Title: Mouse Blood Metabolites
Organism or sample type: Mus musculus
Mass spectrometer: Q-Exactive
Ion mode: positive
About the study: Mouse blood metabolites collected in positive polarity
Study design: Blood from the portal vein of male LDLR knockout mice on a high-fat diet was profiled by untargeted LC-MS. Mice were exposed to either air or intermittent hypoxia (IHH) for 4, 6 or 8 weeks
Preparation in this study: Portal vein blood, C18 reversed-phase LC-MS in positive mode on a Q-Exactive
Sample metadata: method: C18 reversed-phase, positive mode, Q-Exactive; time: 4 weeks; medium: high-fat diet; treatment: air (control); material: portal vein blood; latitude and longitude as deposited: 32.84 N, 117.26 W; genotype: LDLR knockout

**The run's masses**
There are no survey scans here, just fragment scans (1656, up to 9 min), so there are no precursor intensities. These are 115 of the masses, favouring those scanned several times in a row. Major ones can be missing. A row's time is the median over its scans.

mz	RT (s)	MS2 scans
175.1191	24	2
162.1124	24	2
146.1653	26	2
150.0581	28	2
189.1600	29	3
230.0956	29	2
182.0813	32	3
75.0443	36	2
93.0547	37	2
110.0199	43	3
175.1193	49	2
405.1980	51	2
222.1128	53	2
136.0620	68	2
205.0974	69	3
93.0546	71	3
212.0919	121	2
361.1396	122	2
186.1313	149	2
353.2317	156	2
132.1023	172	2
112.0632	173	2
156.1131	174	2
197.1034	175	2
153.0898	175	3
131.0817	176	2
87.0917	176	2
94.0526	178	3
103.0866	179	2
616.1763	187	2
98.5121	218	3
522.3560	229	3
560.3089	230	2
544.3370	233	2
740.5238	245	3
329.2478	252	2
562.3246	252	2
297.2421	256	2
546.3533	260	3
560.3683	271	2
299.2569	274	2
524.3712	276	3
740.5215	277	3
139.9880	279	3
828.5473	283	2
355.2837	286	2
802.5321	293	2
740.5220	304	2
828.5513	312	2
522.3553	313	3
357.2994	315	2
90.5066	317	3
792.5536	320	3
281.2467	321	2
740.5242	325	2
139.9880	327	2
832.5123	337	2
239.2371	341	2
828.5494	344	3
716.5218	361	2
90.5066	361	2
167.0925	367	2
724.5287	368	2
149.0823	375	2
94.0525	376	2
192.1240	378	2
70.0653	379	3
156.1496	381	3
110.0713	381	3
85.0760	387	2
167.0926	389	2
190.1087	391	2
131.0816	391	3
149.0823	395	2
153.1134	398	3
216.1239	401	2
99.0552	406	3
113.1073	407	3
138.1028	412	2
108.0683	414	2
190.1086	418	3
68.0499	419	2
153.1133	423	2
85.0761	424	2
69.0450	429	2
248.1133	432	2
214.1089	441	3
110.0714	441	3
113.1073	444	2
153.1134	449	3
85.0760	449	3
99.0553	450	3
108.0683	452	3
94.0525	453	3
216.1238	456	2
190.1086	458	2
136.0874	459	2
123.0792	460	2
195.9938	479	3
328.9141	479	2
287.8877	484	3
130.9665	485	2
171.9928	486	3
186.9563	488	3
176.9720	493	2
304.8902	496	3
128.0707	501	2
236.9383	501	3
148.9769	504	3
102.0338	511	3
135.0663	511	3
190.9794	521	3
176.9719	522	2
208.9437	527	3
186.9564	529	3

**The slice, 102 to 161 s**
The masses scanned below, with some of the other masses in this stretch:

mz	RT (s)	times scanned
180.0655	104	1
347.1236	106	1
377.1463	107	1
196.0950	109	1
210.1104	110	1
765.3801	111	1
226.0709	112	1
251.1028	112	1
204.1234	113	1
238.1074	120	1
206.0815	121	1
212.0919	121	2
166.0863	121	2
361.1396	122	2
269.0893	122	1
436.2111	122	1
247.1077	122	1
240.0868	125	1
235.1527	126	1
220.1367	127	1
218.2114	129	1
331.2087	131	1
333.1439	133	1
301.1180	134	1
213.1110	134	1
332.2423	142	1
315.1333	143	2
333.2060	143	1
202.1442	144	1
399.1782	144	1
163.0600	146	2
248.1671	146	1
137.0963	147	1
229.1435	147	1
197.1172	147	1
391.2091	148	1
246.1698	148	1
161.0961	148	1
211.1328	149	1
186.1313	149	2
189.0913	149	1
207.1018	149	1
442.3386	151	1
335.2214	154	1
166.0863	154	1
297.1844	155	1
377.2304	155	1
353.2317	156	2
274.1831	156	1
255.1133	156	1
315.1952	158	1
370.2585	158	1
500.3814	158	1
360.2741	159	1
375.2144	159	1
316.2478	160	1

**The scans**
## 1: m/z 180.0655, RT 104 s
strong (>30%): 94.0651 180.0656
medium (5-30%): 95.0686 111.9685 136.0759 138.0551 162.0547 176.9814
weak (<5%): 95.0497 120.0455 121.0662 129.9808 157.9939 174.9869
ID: [M+H]+ of C9H9NO3, probably 4-Acetamidobenzoic acid, CC(=O)Nc1ccc(C(=O)O)cc1. Likely class: Benzene and substituted derivatives.
Ranked candidates for C9H9NO3 [M+H]+: 4-Acetamidobenzoic acid, CC(=O)Nc1ccc(C(=O)O)cc1 0.89; something else 0.11
Fragment ions: 94.0651 C6H8N+ (C3H2O3 lost); 136.0759 C8H10NO+ (CO2 lost); 138.0551 C7H8NO2+ (C2H2O lost); 162.0547 C9H8NO2+ (H2O lost); 180.0656 C9H10NO3+ precursor

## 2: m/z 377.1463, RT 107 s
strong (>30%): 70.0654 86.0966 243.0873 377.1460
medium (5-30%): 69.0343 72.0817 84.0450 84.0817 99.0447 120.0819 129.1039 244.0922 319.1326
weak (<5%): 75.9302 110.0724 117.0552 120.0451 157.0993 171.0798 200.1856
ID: Tentatively Riboflavin, Cc1cc2nc3c(=O)[nH]c(=O)nc-3n(CC(O)C(O)C(O)CO)c2cc1C (C17H20N4O6, [M+H]+). Likely class: Pteridines and derivatives.
Ranked candidates for C17H20N4O6 [M+H]+: Riboflavin, Cc1cc2nc3c(=O)[nH]c(=O)nc-3n(CC(O)C(O)C(O)CO)c2cc1C 0.70; Cc1cccc2c1nc1c(=O)n(C)c(=O)nc-1n2CC(O)C(O)C(O)CO 0.06; Cc1cc2nc3[nH]c(=O)n(CC(O)C(O)C(O)CO)c(=O)c3nc2cc1C 0.06; Cc1cc2nc(-c3nnco3)c(=O)n(CC(O)C(O)C(O)CO)c2cc1C 0.06; something else 0.12
Fragment ions: 69.0343 C4H5O+; 70.0654 C4H8N+; 72.0817 C4H10N+; 84.0450 C4H6NO+; 84.0817 C5H10N+; 86.0966 C5H12N+; 99.0447 C5H7O2+; 117.0552 C5H9O3+; 120.0451 C7H6NO+; 120.0819 C8H10N+; 171.0798 C12H11O+; 377.1460 C17H21N4O6+ precursor

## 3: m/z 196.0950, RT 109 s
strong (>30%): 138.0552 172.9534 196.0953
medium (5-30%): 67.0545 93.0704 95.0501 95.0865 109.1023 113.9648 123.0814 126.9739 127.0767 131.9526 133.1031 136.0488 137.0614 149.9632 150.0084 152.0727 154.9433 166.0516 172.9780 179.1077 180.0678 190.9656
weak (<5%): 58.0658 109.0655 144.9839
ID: Ion formula probably C8H15NNaO3+. Another ion of the same compound would help confirm this.

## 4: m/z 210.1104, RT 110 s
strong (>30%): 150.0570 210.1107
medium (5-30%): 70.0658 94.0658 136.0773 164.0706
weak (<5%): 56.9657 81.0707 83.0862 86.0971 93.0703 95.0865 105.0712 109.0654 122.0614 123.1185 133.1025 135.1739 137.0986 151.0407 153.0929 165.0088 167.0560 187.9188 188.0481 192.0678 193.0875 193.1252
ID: Low-mass fragments fit 95.0865 C7H11+, 86.0971 C5H12N+, 83.0862 C6H11+, 81.0707 C6H9+, 70.0658 C4H8N+.

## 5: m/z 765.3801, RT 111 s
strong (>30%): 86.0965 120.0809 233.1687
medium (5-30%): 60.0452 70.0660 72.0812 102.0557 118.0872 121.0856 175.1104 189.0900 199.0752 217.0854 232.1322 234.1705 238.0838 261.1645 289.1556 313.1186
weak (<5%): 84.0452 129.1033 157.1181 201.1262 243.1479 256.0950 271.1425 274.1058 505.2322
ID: Ion C34H53N8O12+, likely [M+H]+ of C34H52N8O12; structure open.
Fragment ions: 60.0452 C2H6NO+; 70.0660 C4H8N+; 72.0812 C4H10N+; 84.0452 C4H6NO+; 86.0965 C5H12N+; 102.0557 C4H8NO2+; 118.0872 C5H12NO2+; 120.0809 C8H10N+; 129.1033 C6H13N2O+; 175.1104 C10H13N3+•; 199.0752 C13H11O2+; 217.0854 C13H13O3+; 261.1645 C20H21+; 289.1556 C16H21N2O3+; 505.2322 C24H33N4O8+

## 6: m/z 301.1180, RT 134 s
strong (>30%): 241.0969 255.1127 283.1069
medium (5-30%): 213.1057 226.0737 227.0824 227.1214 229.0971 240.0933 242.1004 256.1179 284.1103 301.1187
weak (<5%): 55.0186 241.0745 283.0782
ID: Composition C16H17N2O4+; not identified further.
Fragment ions: 226.0737 C13H10N2O2+•; 227.0824 C13H11N2O2+ (C3H6O2 lost); 229.0971 C13H13N2O2+ (C3H4O2 lost); 241.0969 C14H13N2O2+ (C2H4O2 lost); 255.1127 C15H15N2O2+ (CH2O2 lost); 283.1069 C16H15N2O3+ (H2O lost); 301.1187 C16H17N2O4+ precursor

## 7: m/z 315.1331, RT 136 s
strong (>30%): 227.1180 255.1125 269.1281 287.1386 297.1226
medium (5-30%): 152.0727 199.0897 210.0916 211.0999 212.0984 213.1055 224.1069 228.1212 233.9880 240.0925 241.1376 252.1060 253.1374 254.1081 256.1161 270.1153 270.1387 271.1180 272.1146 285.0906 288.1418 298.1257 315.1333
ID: Ion C17H19N2O4+, likely [M+H]+ of C17H18N2O4; structure open. Likely class: Tetrapyrroles and derivatives.
Ranked candidates for C17H18N2O4 [M+H]+: C=CC1=C(C)C(=O)NC1=Cc1[nH]c(C=O)c(CCC(=O)O)c1C 0.18; C=CC1=C(C)C(=Cc2[nH]c(C=O)c(CCC(=O)O)c2C)NC1=O 0.09; something else 0.73
Fragment ions: 210.0916 C14H12NO+ (C3H7NO3 lost); 224.1069 C15H14NO+ (C2H5NO3 lost); 227.1180 C14H15N2O+ (C3H4O3 lost); 255.1125 C15H15N2O2+ (C2H4O2 lost); 269.1281 C16H17N2O2+ (CH2O2 lost); 272.1146 C15H16N2O3+•; 287.1386 C16H19N2O3+ (CO lost); 297.1226 C17H17N2O3+ (H2O lost); 315.1333 C17H19N2O4+ precursor

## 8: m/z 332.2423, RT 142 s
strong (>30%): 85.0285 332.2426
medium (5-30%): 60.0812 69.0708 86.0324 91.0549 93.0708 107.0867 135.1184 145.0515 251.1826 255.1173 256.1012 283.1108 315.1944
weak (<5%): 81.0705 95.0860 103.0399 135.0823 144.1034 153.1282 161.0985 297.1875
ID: Fragments are those of a acylcarnitine. Mass fits CAR 10:0;O, C17H33NO5, as [M+H]+.
Fragment ions: 60.0812 C3H10N+; 69.0708 C5H9+; 81.0705 C6H9+; 85.0285 C4H5O2+; 91.0549 C7H7+; 93.0708 C7H9+; 95.0860 C7H11+; 107.0867 C8H11+; 332.2426 C17H34NO5+ precursor

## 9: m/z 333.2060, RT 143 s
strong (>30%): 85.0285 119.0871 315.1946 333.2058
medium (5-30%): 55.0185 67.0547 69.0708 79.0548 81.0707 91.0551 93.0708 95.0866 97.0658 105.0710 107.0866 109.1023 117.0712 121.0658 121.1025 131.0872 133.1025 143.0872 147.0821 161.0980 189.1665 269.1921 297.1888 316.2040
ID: Composition C20H29O4+; not identified further.
Fragment ions: 55.0185 C3H3O+; 67.0547 C5H7+; 69.0708 C5H9+; 79.0548 C6H7+; 81.0707 C6H9+; 85.0285 C4H5O2+; 91.0551 C7H7+; 93.0708 C7H9+; 95.0866 C7H11+; 97.0658 C6H9O+; 105.0710 C8H9+; 107.0866 C8H11+; 109.1023 C8H13+; 121.0658 C8H9O+; 315.1946 C20H27O3+ (H2O lost); 316.2040 C20H28O3+•; 333.2058 C20H29O4+ precursor

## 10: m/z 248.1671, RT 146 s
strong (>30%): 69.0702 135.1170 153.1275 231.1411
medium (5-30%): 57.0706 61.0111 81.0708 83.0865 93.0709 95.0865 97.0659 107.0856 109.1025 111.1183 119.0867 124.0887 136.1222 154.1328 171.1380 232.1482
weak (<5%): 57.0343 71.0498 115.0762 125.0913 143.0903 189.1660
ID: Composition C12H26NO2S+; not identified further.
Fragment ions: 57.0706 C4H9+ (C8H17NO2S lost); 61.0111 C2H5S+ (C10H21NO2 lost); 69.0702 C5H9+ (C7H17NO2S lost); 81.0708 C6H9+; 83.0865 C6H11+ (C6H15NO2S lost); 93.0709 C7H9+; 95.0865 C7H11+; 97.0659 C6H9O+; 107.0856 C8H11+; 119.0867 C9H11+; 135.1170 C10H15+; 153.1275 C10H17O+; 171.1380 C10H19O2+ (C2H7NS lost); 231.1411 C12H23O2S+ (NH3 lost)

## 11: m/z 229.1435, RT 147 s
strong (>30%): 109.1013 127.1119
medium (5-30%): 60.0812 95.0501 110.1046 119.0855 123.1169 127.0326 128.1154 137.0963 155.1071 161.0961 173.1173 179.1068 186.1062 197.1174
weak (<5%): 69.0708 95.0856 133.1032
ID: Ion C12H21O4+, likely [M+H]+ of C12H20O4; structure open. Likely class: Keto acids and derivatives.
Fragment ions: 69.0708 C5H9+ (C7H12O4 lost); 95.0501 C6H7O+ (C6H14O3 lost); 95.0856 C7H11+ (C5H10O4 lost); 109.1013 C8H13+ (C4H8O4 lost); 119.0855 C9H11+; 123.1169 C9H15+ (C3H6O4 lost); 127.1119 C8H15O+ (C4H6O3 lost); 137.0963 C9H13O+ (C3H8O3 lost); 155.1071 C9H15O2+ (C3H6O2 lost); 161.0961 C11H13O+; 173.1173 C9H17O3+ (C3H4O lost); 179.1068 C11H15O2+; 197.1174 C11H17O3+ (CH4O lost)

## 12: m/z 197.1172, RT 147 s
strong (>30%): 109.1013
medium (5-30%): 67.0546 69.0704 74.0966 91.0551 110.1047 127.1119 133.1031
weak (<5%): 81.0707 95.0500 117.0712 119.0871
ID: Composition C11H17O3+; not identified further.
Fragment ions: 67.0546 C5H7+ (C6H10O3 lost); 69.0704 C5H9+ (C6H8O3 lost); 91.0551 C7H7+ (C4H10O3 lost); 109.1013 C8H13+ (C3H4O3 lost); 127.1119 C8H15O+ (C3H2O2 lost)

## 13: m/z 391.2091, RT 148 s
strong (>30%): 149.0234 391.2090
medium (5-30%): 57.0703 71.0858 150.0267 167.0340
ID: Ion C20H32NaO6+, likely [M+Na]+ of C20H32O6; structure open. Another ion of the same compound would help confirm this.
Fragment ions: 57.0703 C4H9+; 71.0858 C5H11+; 149.0234 C8H5O3+; 167.0340 C8H7O4+; 391.2090 C20H32NaO6+ precursor

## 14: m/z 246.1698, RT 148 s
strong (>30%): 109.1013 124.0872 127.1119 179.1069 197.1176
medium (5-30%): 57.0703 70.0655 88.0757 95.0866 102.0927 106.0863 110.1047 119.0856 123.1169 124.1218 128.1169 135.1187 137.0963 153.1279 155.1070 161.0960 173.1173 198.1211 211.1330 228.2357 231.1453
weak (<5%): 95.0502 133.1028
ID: Elutes with scan 11, and the two masses fit one molecule, C12H20O4, as [M+H]+ there and [M+NH4]+ here. That would make the ion C12H24NO4+.
Fragment ions: 57.0703 C4H9+ (C8H15NO4 lost); 95.0502 C6H7O+; 95.0866 C7H11+ (C5H13NO4 lost); 109.1013 C8H13+ (C4H11NO4 lost); 119.0856 C9H11+; 123.1169 C9H15+ (C3H9NO4 lost); 127.1119 C8H15O+ (C4H9NO3 lost); 137.0963 C9H13O+; 153.1279 C10H17O+ (C2H7NO3 lost); 155.1070 C9H15O2+ (C3H9NO2 lost); 161.0960 C11H13O+; 173.1173 C9H17O3+ (C3H7NO lost); 179.1069 C11H15O2+; 197.1176 C11H17O3+; 211.1330 C12H19O3+ (H2O + NH3 lost)

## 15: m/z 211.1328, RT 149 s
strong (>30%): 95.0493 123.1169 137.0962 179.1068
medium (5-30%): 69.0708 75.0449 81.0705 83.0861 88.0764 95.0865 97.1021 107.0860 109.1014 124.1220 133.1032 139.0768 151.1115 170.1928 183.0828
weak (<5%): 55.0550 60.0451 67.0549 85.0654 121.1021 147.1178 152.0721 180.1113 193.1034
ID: Appears at about the same time as scan 11, and the two masses fit one molecule, C12H20O4, as [M+H]+ there and [M+H-H2O]+ here. That would make the ion C12H19O3+.
Fragment ions: 55.0550 C4H7+ (C8H12O3 lost); 69.0708 C5H9+ (C7H10O3 lost); 75.0449 C3H7O2+ (C9H12O lost); 81.0705 C6H9+ (C6H10O3 lost); 83.0861 C6H11+ (C6H8O3 lost); 85.0654 C5H9O+ (C7H10O2 lost); 95.0493 C6H7O+ (C6H12O2 lost); 95.0865 C7H11+ (C5H8O3 lost); 97.1021 C7H13+ (C5H6O3 lost); 107.0860 C8H11+ (C4H8O3 lost); 109.1014 C8H13+ (C4H6O3 lost); 121.1021 C9H13+ (C3H6O3 lost); 123.1169 C9H15+ (C3H4O3 lost); 137.0962 C9H13O+ (C3H6O2 lost); 147.1178 C11H15+ (CH2O2 + H2O lost); 151.1115 C10H15O+ (C2H4O2 lost); 179.1068 C11H15O2+ (CH4O lost)

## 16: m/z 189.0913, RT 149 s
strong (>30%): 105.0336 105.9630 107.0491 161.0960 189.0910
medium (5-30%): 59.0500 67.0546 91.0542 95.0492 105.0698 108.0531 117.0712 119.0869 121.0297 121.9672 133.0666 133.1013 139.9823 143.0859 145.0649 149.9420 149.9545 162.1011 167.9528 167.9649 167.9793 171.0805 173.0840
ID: Composition C12H13O2+; not identified further.
Fragment ions: 59.0500 C3H7O+ (C9H6O lost); 67.0546 C5H7+ (C7H6O2 lost); 91.0542 C7H7+ (C5H6O2 lost); 95.0492 C6H7O+ (C6H6O lost); 105.0336 C7H5O+ (C5H8O lost); 105.0698 C8H9+ (C4H4O2 lost); 107.0491 C7H7O+ (C5H6O lost); 133.1013 C10H13+ (C2O2 lost); 143.0859 C11H11+ (CH2O2 lost); 145.0649 C10H9O+ (C2H4O lost); 161.0960 C11H13O+ (CO lost); 171.0805 C12H11O+ (H2O lost); 189.0910 C12H13O2+ precursor

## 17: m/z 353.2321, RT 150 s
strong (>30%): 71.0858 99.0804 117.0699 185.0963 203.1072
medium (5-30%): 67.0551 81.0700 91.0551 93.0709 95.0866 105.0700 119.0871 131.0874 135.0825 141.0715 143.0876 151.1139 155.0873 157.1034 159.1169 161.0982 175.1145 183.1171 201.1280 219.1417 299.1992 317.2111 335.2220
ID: Ion C20H33O5+, likely [M+H]+ of C20H32O5; structure open.
Fragment ions: 67.0551 C5H7+; 71.0858 C5H11+; 81.0700 C6H9+; 91.0551 C7H7+; 93.0709 C7H9+; 95.0866 C7H11+; 99.0804 C6H11O+; 105.0700 C8H9+; 117.0699 C9H9+; 159.1169 C12H15+ (C8H18O5 lost); 183.1171 C14H15+; 185.0963 C13H13O+; 299.1992 C20H27O2+ (3 H2O lost); 317.2111 C20H29O3+ (2 H2O lost); 335.2220 C20H31O4+ (H2O lost)

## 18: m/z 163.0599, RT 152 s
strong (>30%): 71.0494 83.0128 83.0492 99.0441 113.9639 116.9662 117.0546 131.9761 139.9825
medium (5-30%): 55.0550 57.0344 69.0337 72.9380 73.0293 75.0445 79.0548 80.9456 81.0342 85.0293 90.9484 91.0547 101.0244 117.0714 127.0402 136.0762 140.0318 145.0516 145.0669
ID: Composition C6H11O5+; not identified further.
Fragment ions: 55.0550 C4H7+ (C2H4O5 lost); 57.0344 C3H5O+ (C3H6O4 lost); 69.0337 C4H5O+ (C2H6O4 lost); 71.0494 C4H7O+ (C2H4O4 lost); 73.0293 C3H5O2+ (C3H6O3 lost); 75.0445 C3H7O2+ (C3H4O3 lost); 81.0342 C5H5O+; 83.0128 C4H3O2+; 83.0492 C5H7O+ (CH4O4 lost); 85.0293 C4H5O2+ (C2H6O3 lost); 99.0441 C5H7O2+ (CH2O2 + H2O lost); 101.0244 C4H5O3+ (C2H6O2 lost); 117.0546 C5H9O3+ (CH2O2 lost)

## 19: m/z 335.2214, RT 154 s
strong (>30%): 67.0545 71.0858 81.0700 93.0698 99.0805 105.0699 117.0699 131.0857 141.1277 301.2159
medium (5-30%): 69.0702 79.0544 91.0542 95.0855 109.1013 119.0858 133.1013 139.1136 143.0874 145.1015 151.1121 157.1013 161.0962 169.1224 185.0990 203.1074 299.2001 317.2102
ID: Elutes with scan 17, and together they fit one molecule, C20H32O5, as [M+H]+ there and [M+H-H2O]+ here. That would make the ion C20H31O4+.
Fragment ions: 67.0545 C5H7+; 69.0702 C5H9+; 71.0858 C5H11+; 79.0544 C6H7+; 81.0700 C6H9+; 91.0542 C7H7+; 93.0698 C7H9+; 95.0855 C7H11+; 99.0805 C6H11O+; 105.0699 C8H9+; 109.1013 C8H13+; 117.0699 C9H9+; 119.0858 C9H11+; 131.0857 C10H11+; 133.1013 C10H13+; 141.1277 C9H17O+ (C11H14O3 lost); 145.1015 C11H13+ (C9H18O4 lost); 151.1121 C10H15O+ (C10H16O3 lost); 157.1013 C12H13+ (C8H18O4 lost); 161.0962 C11H13O+ (C9H18O3 lost); 169.1224 C10H17O2+ (C10H14O2 lost); 203.1074 C13H15O2+ (C7H16O2 lost); 299.2001 C20H27O2+ (2 H2O lost); 317.2102 C20H29O3+ (H2O lost)

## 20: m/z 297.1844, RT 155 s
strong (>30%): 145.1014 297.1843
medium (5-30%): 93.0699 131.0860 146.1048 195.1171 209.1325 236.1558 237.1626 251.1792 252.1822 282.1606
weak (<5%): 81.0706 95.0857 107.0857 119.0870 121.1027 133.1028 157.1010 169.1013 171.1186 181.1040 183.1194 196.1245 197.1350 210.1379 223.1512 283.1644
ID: Composition C20H25O2+; not identified further. Likely class: Prenol lipids.
Fragment ions: 81.0706 C6H9+; 93.0699 C7H9+; 95.0857 C7H11+; 107.0857 C8H11+ (C12H14O2 lost); 131.0860 C10H11+ (C10H14O2 lost); 145.1014 C11H13+ (C9H12O2 lost); 157.1010 C12H13+ (C8H12O2 lost); 169.1013 C13H13+ (C7H12O2 lost); 195.1171 C15H15+ (C5H10O2 lost); 209.1325 C16H17+ (C4H8O2 lost); 236.1558 C18H20+•; 237.1626 C18H21+ (C2H4O2 lost); 251.1792 C19H23+ (CH2O2 lost); 282.1606 C19H22O2+•; 297.1843 C20H25O2+ precursor

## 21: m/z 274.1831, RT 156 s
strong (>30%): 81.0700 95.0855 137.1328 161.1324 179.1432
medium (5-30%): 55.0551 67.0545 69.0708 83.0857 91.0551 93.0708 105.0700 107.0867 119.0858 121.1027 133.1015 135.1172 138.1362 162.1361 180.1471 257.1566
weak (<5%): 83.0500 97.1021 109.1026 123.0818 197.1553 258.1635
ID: Composition C14H28NO2S+; not identified further.
Fragment ions: 55.0551 C4H7+; 67.0545 C5H7+; 69.0708 C5H9+; 81.0700 C6H9+ (C8H19NO2S lost); 83.0857 C6H11+ (C8H17NO2S lost); 91.0551 C7H7+; 93.0708 C7H9+; 95.0855 C7H11+ (C7H17NO2S lost); 105.0700 C8H9+; 107.0867 C8H11+; 119.0858 C9H11+; 133.1015 C10H13+; 135.1172 C10H15+; 137.1328 C10H17+ (C4H11NO2S lost); 161.1324 C12H17+; 179.1432 C12H19O+; 257.1566 C14H25O2S+ (NH3 lost)

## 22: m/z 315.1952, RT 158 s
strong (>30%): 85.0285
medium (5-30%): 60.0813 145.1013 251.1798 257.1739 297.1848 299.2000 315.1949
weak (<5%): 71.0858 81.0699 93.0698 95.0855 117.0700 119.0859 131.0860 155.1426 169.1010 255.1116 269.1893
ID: Composition C20H27O3+; not identified further.
Fragment ions: 85.0285 C4H5O2+; 145.1013 C11H13+ (C9H14O3 lost); 155.1426 C10H19O+ (C10H8O2 lost); 251.1798 C19H23+ (CH2O2 + H2O lost); 269.1893 C19H25O+ (CH2O2 lost); 297.1848 C20H25O2+ (H2O lost); 315.1949 C20H27O3+ precursor

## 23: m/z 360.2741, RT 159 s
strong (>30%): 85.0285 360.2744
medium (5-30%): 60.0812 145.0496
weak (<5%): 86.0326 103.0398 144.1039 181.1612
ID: Level 3: CAR 12:0;O | C19H37NO5 | [M+H]+.
Fragment ions: 60.0812 C3H10N+; 85.0285 C4H5O2+; 145.0496 C6H9O4+; 360.2744 C19H38NO5+ precursor

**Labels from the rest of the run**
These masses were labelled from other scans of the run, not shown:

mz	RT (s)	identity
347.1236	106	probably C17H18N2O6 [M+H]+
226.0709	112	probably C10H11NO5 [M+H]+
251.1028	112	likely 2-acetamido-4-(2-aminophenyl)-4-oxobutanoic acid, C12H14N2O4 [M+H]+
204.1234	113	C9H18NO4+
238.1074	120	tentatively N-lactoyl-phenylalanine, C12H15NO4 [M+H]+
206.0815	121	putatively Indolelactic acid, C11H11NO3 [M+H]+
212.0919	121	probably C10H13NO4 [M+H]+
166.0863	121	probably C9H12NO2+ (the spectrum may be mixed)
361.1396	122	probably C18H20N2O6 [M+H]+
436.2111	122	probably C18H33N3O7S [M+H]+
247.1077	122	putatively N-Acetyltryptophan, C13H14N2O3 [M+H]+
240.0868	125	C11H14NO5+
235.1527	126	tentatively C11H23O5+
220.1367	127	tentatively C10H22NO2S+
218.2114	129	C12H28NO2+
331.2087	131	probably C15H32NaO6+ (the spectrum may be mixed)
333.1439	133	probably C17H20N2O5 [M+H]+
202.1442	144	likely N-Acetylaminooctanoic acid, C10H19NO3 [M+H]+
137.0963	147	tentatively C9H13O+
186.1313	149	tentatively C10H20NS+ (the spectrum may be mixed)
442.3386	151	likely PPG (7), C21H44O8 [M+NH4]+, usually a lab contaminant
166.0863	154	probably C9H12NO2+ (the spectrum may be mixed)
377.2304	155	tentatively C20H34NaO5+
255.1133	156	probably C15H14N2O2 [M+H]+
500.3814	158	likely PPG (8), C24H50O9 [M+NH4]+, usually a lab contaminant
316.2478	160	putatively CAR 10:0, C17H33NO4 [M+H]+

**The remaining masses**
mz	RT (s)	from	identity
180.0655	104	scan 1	likely 4-Acetamidobenzoic acid, C9H9NO3 [M+H]+
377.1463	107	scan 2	tentatively Riboflavin, C17H20N4O6 [M+H]+
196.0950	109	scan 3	tentatively C8H15NNaO3+
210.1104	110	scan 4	unknown
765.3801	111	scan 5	probably C34H52N8O12 [M+H]+
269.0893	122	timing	probably [M+Na]+ of the molecule that gives 247.1077 (putatively N-Acetyltryptophan)
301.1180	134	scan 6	C16H17N2O4+
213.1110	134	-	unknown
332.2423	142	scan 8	CAR 10:0;O, C17H33NO5 [M+H]+
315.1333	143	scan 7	probably C17H18N2O4 [M+H]+
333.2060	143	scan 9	C20H29O4+
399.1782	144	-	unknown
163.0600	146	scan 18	C6H11O5+
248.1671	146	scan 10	C12H26NO2S+
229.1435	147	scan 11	probably C12H20O4 [M+H]+
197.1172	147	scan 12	C11H17O3+
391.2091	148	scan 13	probably C20H32O6 [M+Na]+
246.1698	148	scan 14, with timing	probably [M+NH4]+ of the molecule that gives 229.1435 (C12H20O4)
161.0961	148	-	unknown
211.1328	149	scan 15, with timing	probably [M+H-H2O]+ of the molecule that gives 229.1435 (C12H20O4)
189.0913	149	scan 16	C12H13O2+
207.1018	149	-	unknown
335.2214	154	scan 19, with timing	probably [M+H-H2O]+ of the molecule that gives 353.2317 (C20H32O5)
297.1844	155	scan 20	C20H25O2+
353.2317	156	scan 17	probably C20H32O5 [M+H]+
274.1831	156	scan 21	C14H28NO2S+
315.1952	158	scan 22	C20H27O3+
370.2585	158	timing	probably [M+NH4]+ of the molecule that gives 353.2317 (C20H32O5)
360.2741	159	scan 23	CAR 12:0;O, C19H37NO5 [M+H]+
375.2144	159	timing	probably [M+Na]+ of the molecule that gives 353.2317 (C20H32O5)

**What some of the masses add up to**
- At 122 s, 2 masses probably come from one molecule, putatively N-Acetyltryptophan (C13H14N2O3): 247.1077 [M+H]+ and 269.0893 [M+Na]+.
- At 147 s, 3 masses probably come from one molecule, C12H20O4: 229.1435 [M+H]+, 246.1698 [M+NH4]+ and 211.1328 [M+H-H2O]+.
- At 156 s, 4 masses probably come from one molecule, C20H32O5: 353.2317 [M+H]+, 375.2144 [M+Na]+, 370.2585 [M+NH4]+ and 335.2214 [M+H-H2O]+.